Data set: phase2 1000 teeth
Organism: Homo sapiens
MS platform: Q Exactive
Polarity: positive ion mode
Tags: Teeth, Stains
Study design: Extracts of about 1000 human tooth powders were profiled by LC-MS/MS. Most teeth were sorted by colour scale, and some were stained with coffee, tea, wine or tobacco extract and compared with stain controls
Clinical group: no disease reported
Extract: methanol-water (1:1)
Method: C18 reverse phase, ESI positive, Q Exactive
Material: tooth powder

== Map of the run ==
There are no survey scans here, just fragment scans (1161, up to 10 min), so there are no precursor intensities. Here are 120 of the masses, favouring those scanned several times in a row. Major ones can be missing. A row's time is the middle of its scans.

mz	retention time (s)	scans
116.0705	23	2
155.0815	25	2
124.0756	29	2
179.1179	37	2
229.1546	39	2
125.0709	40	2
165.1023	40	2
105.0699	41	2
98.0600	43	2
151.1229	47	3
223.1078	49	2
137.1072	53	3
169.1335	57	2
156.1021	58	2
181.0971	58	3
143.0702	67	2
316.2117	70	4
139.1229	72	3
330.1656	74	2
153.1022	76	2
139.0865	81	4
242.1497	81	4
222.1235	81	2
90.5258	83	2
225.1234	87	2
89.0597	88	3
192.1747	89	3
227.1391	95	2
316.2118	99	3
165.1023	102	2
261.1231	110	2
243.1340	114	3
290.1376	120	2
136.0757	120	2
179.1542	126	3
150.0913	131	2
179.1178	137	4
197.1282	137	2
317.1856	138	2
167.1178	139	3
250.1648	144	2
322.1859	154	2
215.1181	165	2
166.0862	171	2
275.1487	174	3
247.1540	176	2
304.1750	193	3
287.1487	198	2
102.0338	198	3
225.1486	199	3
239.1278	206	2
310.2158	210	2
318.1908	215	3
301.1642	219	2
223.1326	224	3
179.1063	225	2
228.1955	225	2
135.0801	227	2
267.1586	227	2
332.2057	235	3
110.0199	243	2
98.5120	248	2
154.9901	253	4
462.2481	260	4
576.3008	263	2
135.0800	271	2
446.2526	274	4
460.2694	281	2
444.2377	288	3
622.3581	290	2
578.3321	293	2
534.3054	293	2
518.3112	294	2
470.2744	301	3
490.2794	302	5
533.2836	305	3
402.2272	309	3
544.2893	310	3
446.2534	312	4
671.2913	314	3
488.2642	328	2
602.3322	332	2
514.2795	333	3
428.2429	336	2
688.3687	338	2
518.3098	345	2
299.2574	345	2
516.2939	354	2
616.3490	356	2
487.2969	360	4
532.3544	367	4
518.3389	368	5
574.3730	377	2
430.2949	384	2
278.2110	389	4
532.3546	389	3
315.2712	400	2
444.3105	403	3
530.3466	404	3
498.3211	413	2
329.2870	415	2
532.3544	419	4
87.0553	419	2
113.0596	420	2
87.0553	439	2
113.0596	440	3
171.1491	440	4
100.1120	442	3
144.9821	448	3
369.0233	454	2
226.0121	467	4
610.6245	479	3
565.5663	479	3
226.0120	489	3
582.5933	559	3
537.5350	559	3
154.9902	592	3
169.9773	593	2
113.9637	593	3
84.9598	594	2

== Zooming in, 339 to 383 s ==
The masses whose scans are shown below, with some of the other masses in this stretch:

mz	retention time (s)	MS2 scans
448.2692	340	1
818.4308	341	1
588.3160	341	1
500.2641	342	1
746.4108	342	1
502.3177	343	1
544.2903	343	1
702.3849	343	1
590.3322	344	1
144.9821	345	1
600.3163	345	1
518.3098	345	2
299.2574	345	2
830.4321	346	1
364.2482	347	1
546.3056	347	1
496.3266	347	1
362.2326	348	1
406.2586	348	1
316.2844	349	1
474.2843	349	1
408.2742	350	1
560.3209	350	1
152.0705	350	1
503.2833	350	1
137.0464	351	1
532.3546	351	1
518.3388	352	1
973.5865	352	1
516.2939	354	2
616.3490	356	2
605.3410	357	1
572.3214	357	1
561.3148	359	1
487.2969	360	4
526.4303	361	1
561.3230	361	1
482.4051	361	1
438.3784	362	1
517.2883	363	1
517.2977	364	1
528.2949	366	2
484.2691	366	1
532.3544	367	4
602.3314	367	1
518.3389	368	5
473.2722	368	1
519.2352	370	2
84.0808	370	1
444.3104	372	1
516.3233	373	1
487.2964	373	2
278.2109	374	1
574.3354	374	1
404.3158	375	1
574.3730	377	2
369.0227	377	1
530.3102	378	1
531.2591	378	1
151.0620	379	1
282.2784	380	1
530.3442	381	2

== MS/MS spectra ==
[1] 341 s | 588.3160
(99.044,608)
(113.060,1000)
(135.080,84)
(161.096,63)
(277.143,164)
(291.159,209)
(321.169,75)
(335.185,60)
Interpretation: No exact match. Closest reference: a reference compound, C=C(C)C(=O)OCCOCCOCCOc1ccc(C(C)(C)c2ccc(OCCOCCOCCOC(=O)C(=C)C)cc2)cc1 ([M+NH4]+ 646.3586), shifted by -58.0419 (-C3H6O). Likely C32H42O9, observed as [M+NH4]+. Treat the relationship as a lead only.
Annotated peaks:
335.185: C19H27O5+
321.169: C18H25O5+
291.159: C17H23O4+
277.143: C16H21O4+
161.096: C11H13O+
135.080: C9H11O+
113.060: C6H9O2+
99.044: C5H7O2+

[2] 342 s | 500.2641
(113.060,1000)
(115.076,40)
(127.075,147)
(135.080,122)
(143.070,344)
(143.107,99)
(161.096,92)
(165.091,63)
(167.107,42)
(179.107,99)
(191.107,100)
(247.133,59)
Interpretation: C28H38NO7+; most likely C28H34O7 as [M+NH4]+. No structure assigned. Confidence 0.93.
Annotated peaks:
247.133: C15H19O3+
191.107: C12H15O2+
179.107: C11H15O2+
167.107: C10H15O2+
165.091: C10H13O2+
161.096: C11H13O+
143.107: C8H15O2+
143.070: C7H11O3+
135.080: C9H11O+
127.075: C7H11O2+
115.076: C6H11O2+
113.060: C6H9O2+
Candidates for C28H34O7 [M+NH4]+, with the chance of each:
0.14 C=C(C)C(=O)OCCOc1ccc(C(C)(C)c2ccc(OCC(O)COC(=O)C(=C)C)cc2)cc1
0.06 C=C(C)C(=O)OCCOc1ccc(C(C)(C)c2ccc(OCCOC(=O)C(=C)COC)cc2)cc1 (in silico)
0.80 none of these

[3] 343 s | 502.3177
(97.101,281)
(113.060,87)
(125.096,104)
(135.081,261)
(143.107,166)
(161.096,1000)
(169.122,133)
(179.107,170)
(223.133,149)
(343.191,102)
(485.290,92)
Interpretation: Low-mass fragments fit 169.122 C10H17O2+, 143.107 C8H15O2+, 135.081 C9H11O+, 125.096 C8H13O+, 113.060 C6H9O2+, 97.101 C7H13+. Tentative formulas, best first: C29H44NO6+, score 0.46.

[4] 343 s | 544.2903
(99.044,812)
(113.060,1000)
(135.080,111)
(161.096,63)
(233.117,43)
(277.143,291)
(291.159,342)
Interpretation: C30H42NO8+; most likely C30H38O8 as [M+NH4]+. No structure assigned. Confidence 0.98. Likely class: Benzene and substituted derivatives.
Annotated peaks:
291.159: C17H23O4+
277.143: C16H21O4+
233.117: C14H17O3+
161.096: C11H13O+
135.080: C9H11O+
113.060: C6H9O2+
99.044: C5H7O2+
Candidates for C30H38O8 [M+NH4]+, with the chance of each:
0.14 C=CC(=O)OCCOCCOc1ccc(C(C)(C)c2ccc(OCCOCCOC(=O)C(=C)C)cc2)cc1 (in silico)
0.04 C=CC(=O)OCCCOCCOc1ccc(C(C)(C)c2ccc(OCCOCCOC(=O)C=C)cc2)cc1 (in silico)
0.82 none of these

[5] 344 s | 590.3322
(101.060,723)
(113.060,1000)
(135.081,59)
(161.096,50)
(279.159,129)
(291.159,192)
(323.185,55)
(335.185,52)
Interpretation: Level 3: related to the [M+NH4]+ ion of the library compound, C=C(C)C(=O)OCCOCCOCCOc1ccc(C(C)(C)c2ccc(OCCOCCOCCOC(=O)C(=C)C)cc2)cc1, with -C3H4O (-56.0262 Da). So [M+NH4]+ of C32H44O9. Treat the relationship as a lead only.
Annotated peaks:
335.185: C19H27O5+
323.185: C18H27O5+
291.159: C17H23O4+
279.159: C16H23O4+
161.096: C11H13O+
135.081: C9H11O+
113.060: C6H9O2+
101.060: C5H9O2+

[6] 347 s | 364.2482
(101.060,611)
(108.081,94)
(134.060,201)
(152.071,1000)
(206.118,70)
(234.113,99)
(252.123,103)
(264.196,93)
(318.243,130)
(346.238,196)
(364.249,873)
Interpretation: C21H34NO4+; most likely C21H33NO4 as [M+H]+. No structure assigned. Confidence 0.94. Likely class: Benzene and substituted derivatives.
Annotated peaks:
364.249: C21H34NO4+ precursor
346.238: C21H32NO3+
318.243: C20H32NO2+
264.196: C16H26NO2+
252.123: C13H18NO4+
234.113: C13H16NO3+
206.118: C12H16NO2+
152.071: C8H10NO2+
134.060: C8H8NO+
108.081: C7H10N+
101.060: C5H9O2+

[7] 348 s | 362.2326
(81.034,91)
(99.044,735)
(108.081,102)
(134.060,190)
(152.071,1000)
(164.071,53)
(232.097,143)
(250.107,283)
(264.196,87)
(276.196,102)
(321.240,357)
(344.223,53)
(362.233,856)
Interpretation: C21H32NO4+; most likely C21H31NO4 as [M+H]+. No structure assigned. Confidence 0.92. Likely class: Benzene and substituted derivatives.
Annotated peaks:
362.233: C21H32NO4+ precursor
344.223: C21H30NO3+
276.196: C17H26NO2+
264.196: C16H26NO2+
250.107: C13H16NO4+
232.097: C13H14NO3+
164.071: C9H10NO2+
152.071: C8H10NO2+
134.060: C8H8NO+
108.081: C7H10N+
99.044: C5H7O2+
81.034: C5H5O+

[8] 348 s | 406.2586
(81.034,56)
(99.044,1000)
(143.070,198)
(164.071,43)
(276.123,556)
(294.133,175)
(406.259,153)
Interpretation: Tentative composition C23H36NO5+. Confidence 0.88.
Annotated peaks:
406.259: C23H36NO5+ precursor
294.133: C15H20NO5+
276.123: C15H18NO4+
164.071: C9H10NO2+
143.070: C7H11O3+
99.044: C5H7O2+
81.034: C5H5O+

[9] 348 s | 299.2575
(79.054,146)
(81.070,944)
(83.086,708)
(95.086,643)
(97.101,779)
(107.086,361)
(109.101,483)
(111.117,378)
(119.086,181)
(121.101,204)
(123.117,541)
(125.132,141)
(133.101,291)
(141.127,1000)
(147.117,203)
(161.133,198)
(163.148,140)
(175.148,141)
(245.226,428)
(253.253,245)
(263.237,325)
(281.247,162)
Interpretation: Composition C18H35O3+; not identified further. Confidence 1.00.
Annotated peaks:
281.247: C18H33O2+
263.237: C18H31O+
253.253: C17H33O+
245.226: C18H29+
163.148: C12H19+
161.133: C12H17+
147.117: C11H15+
141.127: C9H17O+
133.101: C10H13+
125.132: C9H17+
123.117: C9H15+
121.101: C9H13+
119.086: C9H11+
111.117: C8H15+
109.101: C8H13+
107.086: C8H11+
97.101: C7H13+
95.086: C7H11+
83.086: C6H11+
81.070: C6H9+
79.054: C6H7+

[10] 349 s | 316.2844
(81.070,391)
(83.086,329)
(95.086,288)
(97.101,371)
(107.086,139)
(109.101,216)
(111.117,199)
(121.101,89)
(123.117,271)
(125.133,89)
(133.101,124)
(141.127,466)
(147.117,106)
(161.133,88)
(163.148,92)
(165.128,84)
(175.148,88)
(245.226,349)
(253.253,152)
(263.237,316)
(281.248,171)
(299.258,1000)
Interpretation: Composition C18H38NO3+; not identified further. Confidence 1.00.
Annotated peaks:
299.258: C18H35O3+
281.248: C18H33O2+
263.237: C18H31O+
253.253: C17H33O+
245.226: C18H29+
165.128: C11H17O+
163.148: C12H19+
161.133: C12H17+
147.117: C11H15+
141.127: C9H17O+
133.101: C10H13+
125.133: C9H17+
123.117: C9H15+
121.101: C9H13+
111.117: C8H15+
109.101: C8H13+
107.086: C8H11+
97.101: C7H13+
95.086: C7H11+
83.086: C6H11+
81.070: C6H9+

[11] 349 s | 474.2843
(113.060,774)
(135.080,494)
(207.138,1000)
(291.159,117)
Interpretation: C27H40NO6+; most likely C27H36O6 as [M+NH4]+. No structure assigned. Confidence 0.99. Likely class: Benzene and substituted derivatives.
Annotated peaks:
291.159: C17H23O4+
207.138: C13H19O2+
135.080: C9H11O+
113.060: C6H9O2+
Candidates for C27H36O6 [M+NH4]+, with the chance of each:
0.12 C=C(C)C(=O)OCCOCCOc1ccc(C(C)(C)c2ccc(OCCOCC)cc2)cc1 (in silico)
0.88 none of these

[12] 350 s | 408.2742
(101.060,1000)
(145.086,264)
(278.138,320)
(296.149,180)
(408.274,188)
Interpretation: Composition C23H38NO5+; not identified further. Confidence 0.99.
Annotated peaks:
408.274: C23H38NO5+ precursor
296.149: C15H22NO5+
278.138: C15H20NO4+
145.086: C7H13O3+
101.060: C5H9O2+

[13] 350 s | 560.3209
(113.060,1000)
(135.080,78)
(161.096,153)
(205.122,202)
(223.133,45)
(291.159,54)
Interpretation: C31H46NO8+; most likely C31H42O8 as [M+NH4]+. No structure assigned. Confidence 0.97. Likely class: Benzene and substituted derivatives.
Annotated peaks:
291.159: C17H23O4+
223.133: C13H19O3+
205.122: C13H17O2+
161.096: C11H13O+
135.080: C9H11O+
113.060: C6H9O2+

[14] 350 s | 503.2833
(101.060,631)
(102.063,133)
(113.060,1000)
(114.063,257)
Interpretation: Low-mass fragments fit 113.060 C6H9O2+, 101.060 C5H9O2+.

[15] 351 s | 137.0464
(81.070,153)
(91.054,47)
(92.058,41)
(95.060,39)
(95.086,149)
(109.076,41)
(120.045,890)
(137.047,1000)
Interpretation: Low-mass fragments fit 91.054 C7H7+.

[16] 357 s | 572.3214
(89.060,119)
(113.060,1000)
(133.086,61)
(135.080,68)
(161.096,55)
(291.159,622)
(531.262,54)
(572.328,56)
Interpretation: C32H46NO8+; most likely C32H42O8 as [M+NH4]+. No structure assigned. Confidence 0.96. Likely class: Benzene and substituted derivatives.
Annotated peaks:
572.328: C32H46NO8+ precursor
291.159: C17H23O4+
161.096: C11H13O+
135.080: C9H11O+
113.060: C6H9O2+

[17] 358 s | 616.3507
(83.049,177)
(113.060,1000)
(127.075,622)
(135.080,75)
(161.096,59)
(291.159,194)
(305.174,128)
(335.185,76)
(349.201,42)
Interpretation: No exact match. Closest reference: a known compound, C=C(C)C(=O)OCCOCCOCCOc1ccc(C(C)(C)c2ccc(OCCOCCOCCOC(=O)C(=C)C)cc2)cc1 ([M+NH4]+ 646.3586), shifted by -30.0106 (-CH2O). That gives C34H46O9 ([M+NH4]+). The formula is firmer than the structure.
Annotated peaks:
349.201: C20H29O5+
335.185: C19H27O5+
305.174: C18H25O4+
291.159: C17H23O4+
161.096: C11H13O+
135.080: C9H11O+
127.075: C7H11O2+
113.060: C6H9O2+
83.049: C5H7O+

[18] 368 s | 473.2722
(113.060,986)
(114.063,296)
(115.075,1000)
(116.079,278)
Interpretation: Tentative composition C27H38NO6+. The selected precursor is its M+1 isotope peak. Confidence 0.57.

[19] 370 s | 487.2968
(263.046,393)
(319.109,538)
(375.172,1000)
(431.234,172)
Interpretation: [M+H]+ of C29H43O4P; best candidate, uncertain: CC(C)(C)c1cc2c(c(C(C)(C)C)c1)OP(=O)(O)Oc1c(cc(C(C)(C)C)cc1C(C)(C)C)C2. Confidence 0.54. Likely class: Organic phosphoric acids and derivatives.
Annotated peaks:
431.234: C25H36O4P+
375.172: C21H28O4P+
319.109: C17H20O4P+
263.046: C13H12O4P+
Candidates for C29H43O4P [M+H]+, with the chance of each:
0.54 CC(C)(C)c1cc2c(c(C(C)(C)C)c1)OP(=O)(O)Oc1c(cc(C(C)(C)C)cc1C(C)(C)C)C2
0.04 CC(C)(C)c1ccc2c(C(C)(C)C)c1Cc1c(C(C)(C)C)ccc(c1C(C)(C)C)OP(=O)(O)O2
0.04 COP1(=O)Oc2c(cc(C(C)(C)C)cc2C(C)(C)C)-c2cc(C(C)(C)C)cc(C(C)(C)C)c2O1
0.04 CC(C)(C)c1cc2c(c(C(C)(C)C)c1)Cc1c(cc(C(C)(C)C)cc1C(C)(C)C)OP(=O)(O)O2
0.34 none of these

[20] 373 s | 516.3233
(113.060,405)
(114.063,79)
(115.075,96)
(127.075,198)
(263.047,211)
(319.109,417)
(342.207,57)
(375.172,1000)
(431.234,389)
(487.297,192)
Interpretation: Tentative composition C30H47NO4P+. Another ion of the same compound would help confirm this. Confidence 0.81.
Annotated peaks:
487.297: C29H44O4P+
431.234: C25H36O4P+
375.172: C21H28O4P+
319.109: C17H20O4P+
263.047: C13H12O4P+

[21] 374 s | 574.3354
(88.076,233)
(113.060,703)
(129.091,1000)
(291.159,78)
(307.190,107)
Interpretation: Low-mass fragments fit 129.091 C7H13O2+, 113.060 C6H9O2+, 88.076 C4H10NO+. Tentative formulas, best first: C25H53NO11P+, score 0.33; C32H48NO8+, score 0.22; C30H49NNaO8+, score 0.14.

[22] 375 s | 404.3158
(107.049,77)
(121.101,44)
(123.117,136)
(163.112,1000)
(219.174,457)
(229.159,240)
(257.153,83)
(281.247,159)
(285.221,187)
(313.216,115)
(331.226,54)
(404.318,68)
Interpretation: C25H42NO3+; most likely C25H38O3 as [M+NH4]+. No structure assigned. Confidence 0.75.
Annotated peaks:
404.318: C25H42NO3+ precursor
331.226: C21H31O3+
285.221: C20H29O+
281.247: C18H33O2+
229.159: C16H21O+
219.174: C15H23O+
163.112: C11H15O+
123.117: C9H15+
121.101: C9H13+
107.049: C7H7O+

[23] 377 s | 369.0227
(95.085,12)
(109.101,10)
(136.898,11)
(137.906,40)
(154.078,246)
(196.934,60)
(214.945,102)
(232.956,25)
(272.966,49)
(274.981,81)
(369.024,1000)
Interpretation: Likely inorganic or metal-containing ion. Confidence 0.80.

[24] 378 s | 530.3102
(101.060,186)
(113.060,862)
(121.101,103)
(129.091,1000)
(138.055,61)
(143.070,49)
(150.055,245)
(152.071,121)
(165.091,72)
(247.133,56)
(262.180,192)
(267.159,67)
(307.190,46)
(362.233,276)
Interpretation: Composition C30H44NO7+; not identified further. Confidence 0.92.
Annotated peaks:
362.233: C21H32NO4+
307.190: C18H27O4+
267.159: C15H23O4+
262.180: C16H24NO2+
247.133: C15H19O3+
165.091: C10H13O2+
152.071: C8H10NO2+
150.055: C8H8NO2+
143.070: C7H11O3+
138.055: C7H8NO2+
129.091: C7H13O2+
121.101: C9H13+
113.060: C6H9O2+
101.060: C5H9O2+

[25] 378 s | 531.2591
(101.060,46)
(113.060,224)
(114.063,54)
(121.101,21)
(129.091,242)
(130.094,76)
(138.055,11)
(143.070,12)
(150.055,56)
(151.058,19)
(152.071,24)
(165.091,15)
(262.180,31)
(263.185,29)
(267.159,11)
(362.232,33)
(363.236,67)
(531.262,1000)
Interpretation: Elutes with scan 19, and together they fit one molecule, C29H43O4P, as [M+H]+ there and [M+2Na-H]+ here. Without that clue: Tentative composition C29H39O9+. A better scan would help confirm this. Confidence 0.88.
Annotated peaks:
531.262: C29H39O9+ precursor
267.159: C15H23O4+
263.185: C13H27O5+
165.091: C10H13O2+
143.070: C7H11O3+
129.091: C7H13O2+
121.101: C9H13+
113.060: C6H9O2+
101.060: C5H9O2+

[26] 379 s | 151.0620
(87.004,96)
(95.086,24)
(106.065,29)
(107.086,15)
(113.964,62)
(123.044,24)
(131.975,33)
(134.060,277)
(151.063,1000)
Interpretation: Low-mass fragments fit 123.044 C7H7O2+, 106.065 C7H8N+.

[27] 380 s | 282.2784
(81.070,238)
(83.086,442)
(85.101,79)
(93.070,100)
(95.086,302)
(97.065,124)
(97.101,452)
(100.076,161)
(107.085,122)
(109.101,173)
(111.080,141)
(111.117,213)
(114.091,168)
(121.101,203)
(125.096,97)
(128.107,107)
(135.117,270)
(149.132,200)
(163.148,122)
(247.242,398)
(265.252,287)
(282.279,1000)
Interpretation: A weak lead: FA 18:1 amide, C18H35NO, [M+H]+. Confidence 0.52.
Annotated peaks:
282.279: C18H36NO+ precursor
265.252: C18H33O+
247.242: C18H31+
149.132: C11H17+
135.117: C10H15+
128.107: C7H14NO+
125.096: C8H13O+
121.101: C9H13+
114.091: C6H12NO+
111.117: C8H15+
111.080: C7H11O+
109.101: C8H13+
107.085: C8H11+
100.076: C5H10NO+
97.101: C7H13+
97.065: C6H9O+
95.086: C7H11+
93.070: C7H9+
85.101: C6H13+
83.086: C6H11+
81.070: C6H9+

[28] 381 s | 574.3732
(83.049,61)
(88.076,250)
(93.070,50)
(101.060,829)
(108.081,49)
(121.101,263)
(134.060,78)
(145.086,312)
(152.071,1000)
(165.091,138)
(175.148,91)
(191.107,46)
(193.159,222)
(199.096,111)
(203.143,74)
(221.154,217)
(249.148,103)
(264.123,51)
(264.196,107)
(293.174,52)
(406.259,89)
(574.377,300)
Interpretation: C33H52NO7+; most likely C33H51NO7 as [M+H]+. No structure assigned. Confidence 0.78.
Annotated peaks:
574.377: C33H52NO7+ precursor
406.259: C23H36NO5+
293.174: C17H25O4+
264.196: C16H26NO2+
264.123: C14H18NO4+
249.148: C15H21O3+
221.154: C14H21O2+
203.143: C14H19O+
199.096: C10H15O4+
193.159: C13H21O+
191.107: C12H15O2+
175.148: C13H19+
165.091: C10H13O2+
152.071: C8H10NO2+
145.086: C7H13O3+
134.060: C8H8NO+
121.101: C9H13+
108.081: C7H10N+
101.060: C5H9O2+
93.070: C7H9+
88.076: C4H10NO+
83.049: C5H7O+

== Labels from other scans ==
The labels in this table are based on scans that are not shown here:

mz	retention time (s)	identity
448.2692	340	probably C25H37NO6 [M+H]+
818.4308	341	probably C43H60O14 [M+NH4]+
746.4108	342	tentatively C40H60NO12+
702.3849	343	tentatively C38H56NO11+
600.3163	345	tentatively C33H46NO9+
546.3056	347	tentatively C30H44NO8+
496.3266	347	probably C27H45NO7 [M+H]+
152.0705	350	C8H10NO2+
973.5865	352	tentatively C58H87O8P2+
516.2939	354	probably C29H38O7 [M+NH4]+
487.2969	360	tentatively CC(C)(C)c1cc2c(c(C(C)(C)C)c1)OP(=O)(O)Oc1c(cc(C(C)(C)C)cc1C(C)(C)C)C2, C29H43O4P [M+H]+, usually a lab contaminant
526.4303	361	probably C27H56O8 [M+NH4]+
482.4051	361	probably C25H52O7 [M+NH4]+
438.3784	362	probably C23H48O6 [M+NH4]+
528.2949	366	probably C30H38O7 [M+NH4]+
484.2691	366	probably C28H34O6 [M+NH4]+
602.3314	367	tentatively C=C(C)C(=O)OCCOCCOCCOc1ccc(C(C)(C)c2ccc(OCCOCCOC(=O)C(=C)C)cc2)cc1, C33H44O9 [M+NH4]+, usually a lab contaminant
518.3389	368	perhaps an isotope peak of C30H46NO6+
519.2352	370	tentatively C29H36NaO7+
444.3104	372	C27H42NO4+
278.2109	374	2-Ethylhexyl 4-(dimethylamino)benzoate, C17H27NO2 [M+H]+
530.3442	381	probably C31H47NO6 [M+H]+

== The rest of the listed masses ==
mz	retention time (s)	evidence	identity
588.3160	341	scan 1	probably C32H42O9 [M+NH4]+
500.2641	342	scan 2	probably C28H34O7 [M+NH4]+
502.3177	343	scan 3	unassigned
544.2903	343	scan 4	probably C30H38O8 [M+NH4]+
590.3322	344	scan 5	probably C32H44O9 [M+NH4]+
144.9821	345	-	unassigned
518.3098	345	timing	probably [M+Na]+ of the molecule that gives 496.3266 (C27H45NO7)
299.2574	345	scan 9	C18H35O3+
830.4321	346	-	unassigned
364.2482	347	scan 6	probably C21H33NO4 [M+H]+
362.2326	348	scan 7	probably C21H31NO4 [M+H]+
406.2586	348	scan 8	tentatively C23H36NO5+
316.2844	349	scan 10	C18H38NO3+
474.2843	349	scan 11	probably C27H36O6 [M+NH4]+
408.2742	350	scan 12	C23H38NO5+
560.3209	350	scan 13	probably C31H42O8 [M+NH4]+
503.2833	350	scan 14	unassigned
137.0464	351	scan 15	unassigned
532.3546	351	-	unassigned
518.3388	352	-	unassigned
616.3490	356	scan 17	probably C34H46O9 [M+NH4]+
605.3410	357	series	likely an ethoxylated polymer, in a series with steps of C2H4O
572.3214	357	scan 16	probably C32H42O8 [M+NH4]+
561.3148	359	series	likely an ethoxylated polymer, in a series with steps of C2H4O
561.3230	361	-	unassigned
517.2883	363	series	likely an ethoxylated polymer, in a series with steps of C2H4O
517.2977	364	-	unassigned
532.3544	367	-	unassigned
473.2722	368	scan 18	perhaps an isotope peak of C27H38NO6+
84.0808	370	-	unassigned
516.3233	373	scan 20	tentatively C30H47NO4P+
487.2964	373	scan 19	tentatively CC(C)(C)c1cc2c(c(C(C)(C)C)c1)OP(=O)(O)Oc1c(cc(C(C)(C)C)cc1C(C)(C)C)C2, C29H43O4P [M+H]+, usually a lab contaminant
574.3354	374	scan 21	unassigned
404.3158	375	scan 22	probably C25H38O3 [M+NH4]+
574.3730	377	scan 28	probably C33H51NO7 [M+H]+
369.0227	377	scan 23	probably an inorganic or metal-containing ion
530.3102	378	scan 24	C30H44NO7+
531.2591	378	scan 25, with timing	tentatively C29H39O9+, though it may just be [M+2Na-H]+ of the molecule that gives 487.2964 (C29H43O4P), usually a lab contaminant
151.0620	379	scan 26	unassigned
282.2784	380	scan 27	tentatively FA 18:1 amide, C18H35NO [M+H]+, usually a lab contaminant

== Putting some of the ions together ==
- At 347 s, 2 masses probably come from one molecule, C27H45NO7: 496.3266 [M+H]+ and 518.3098 [M+Na]+.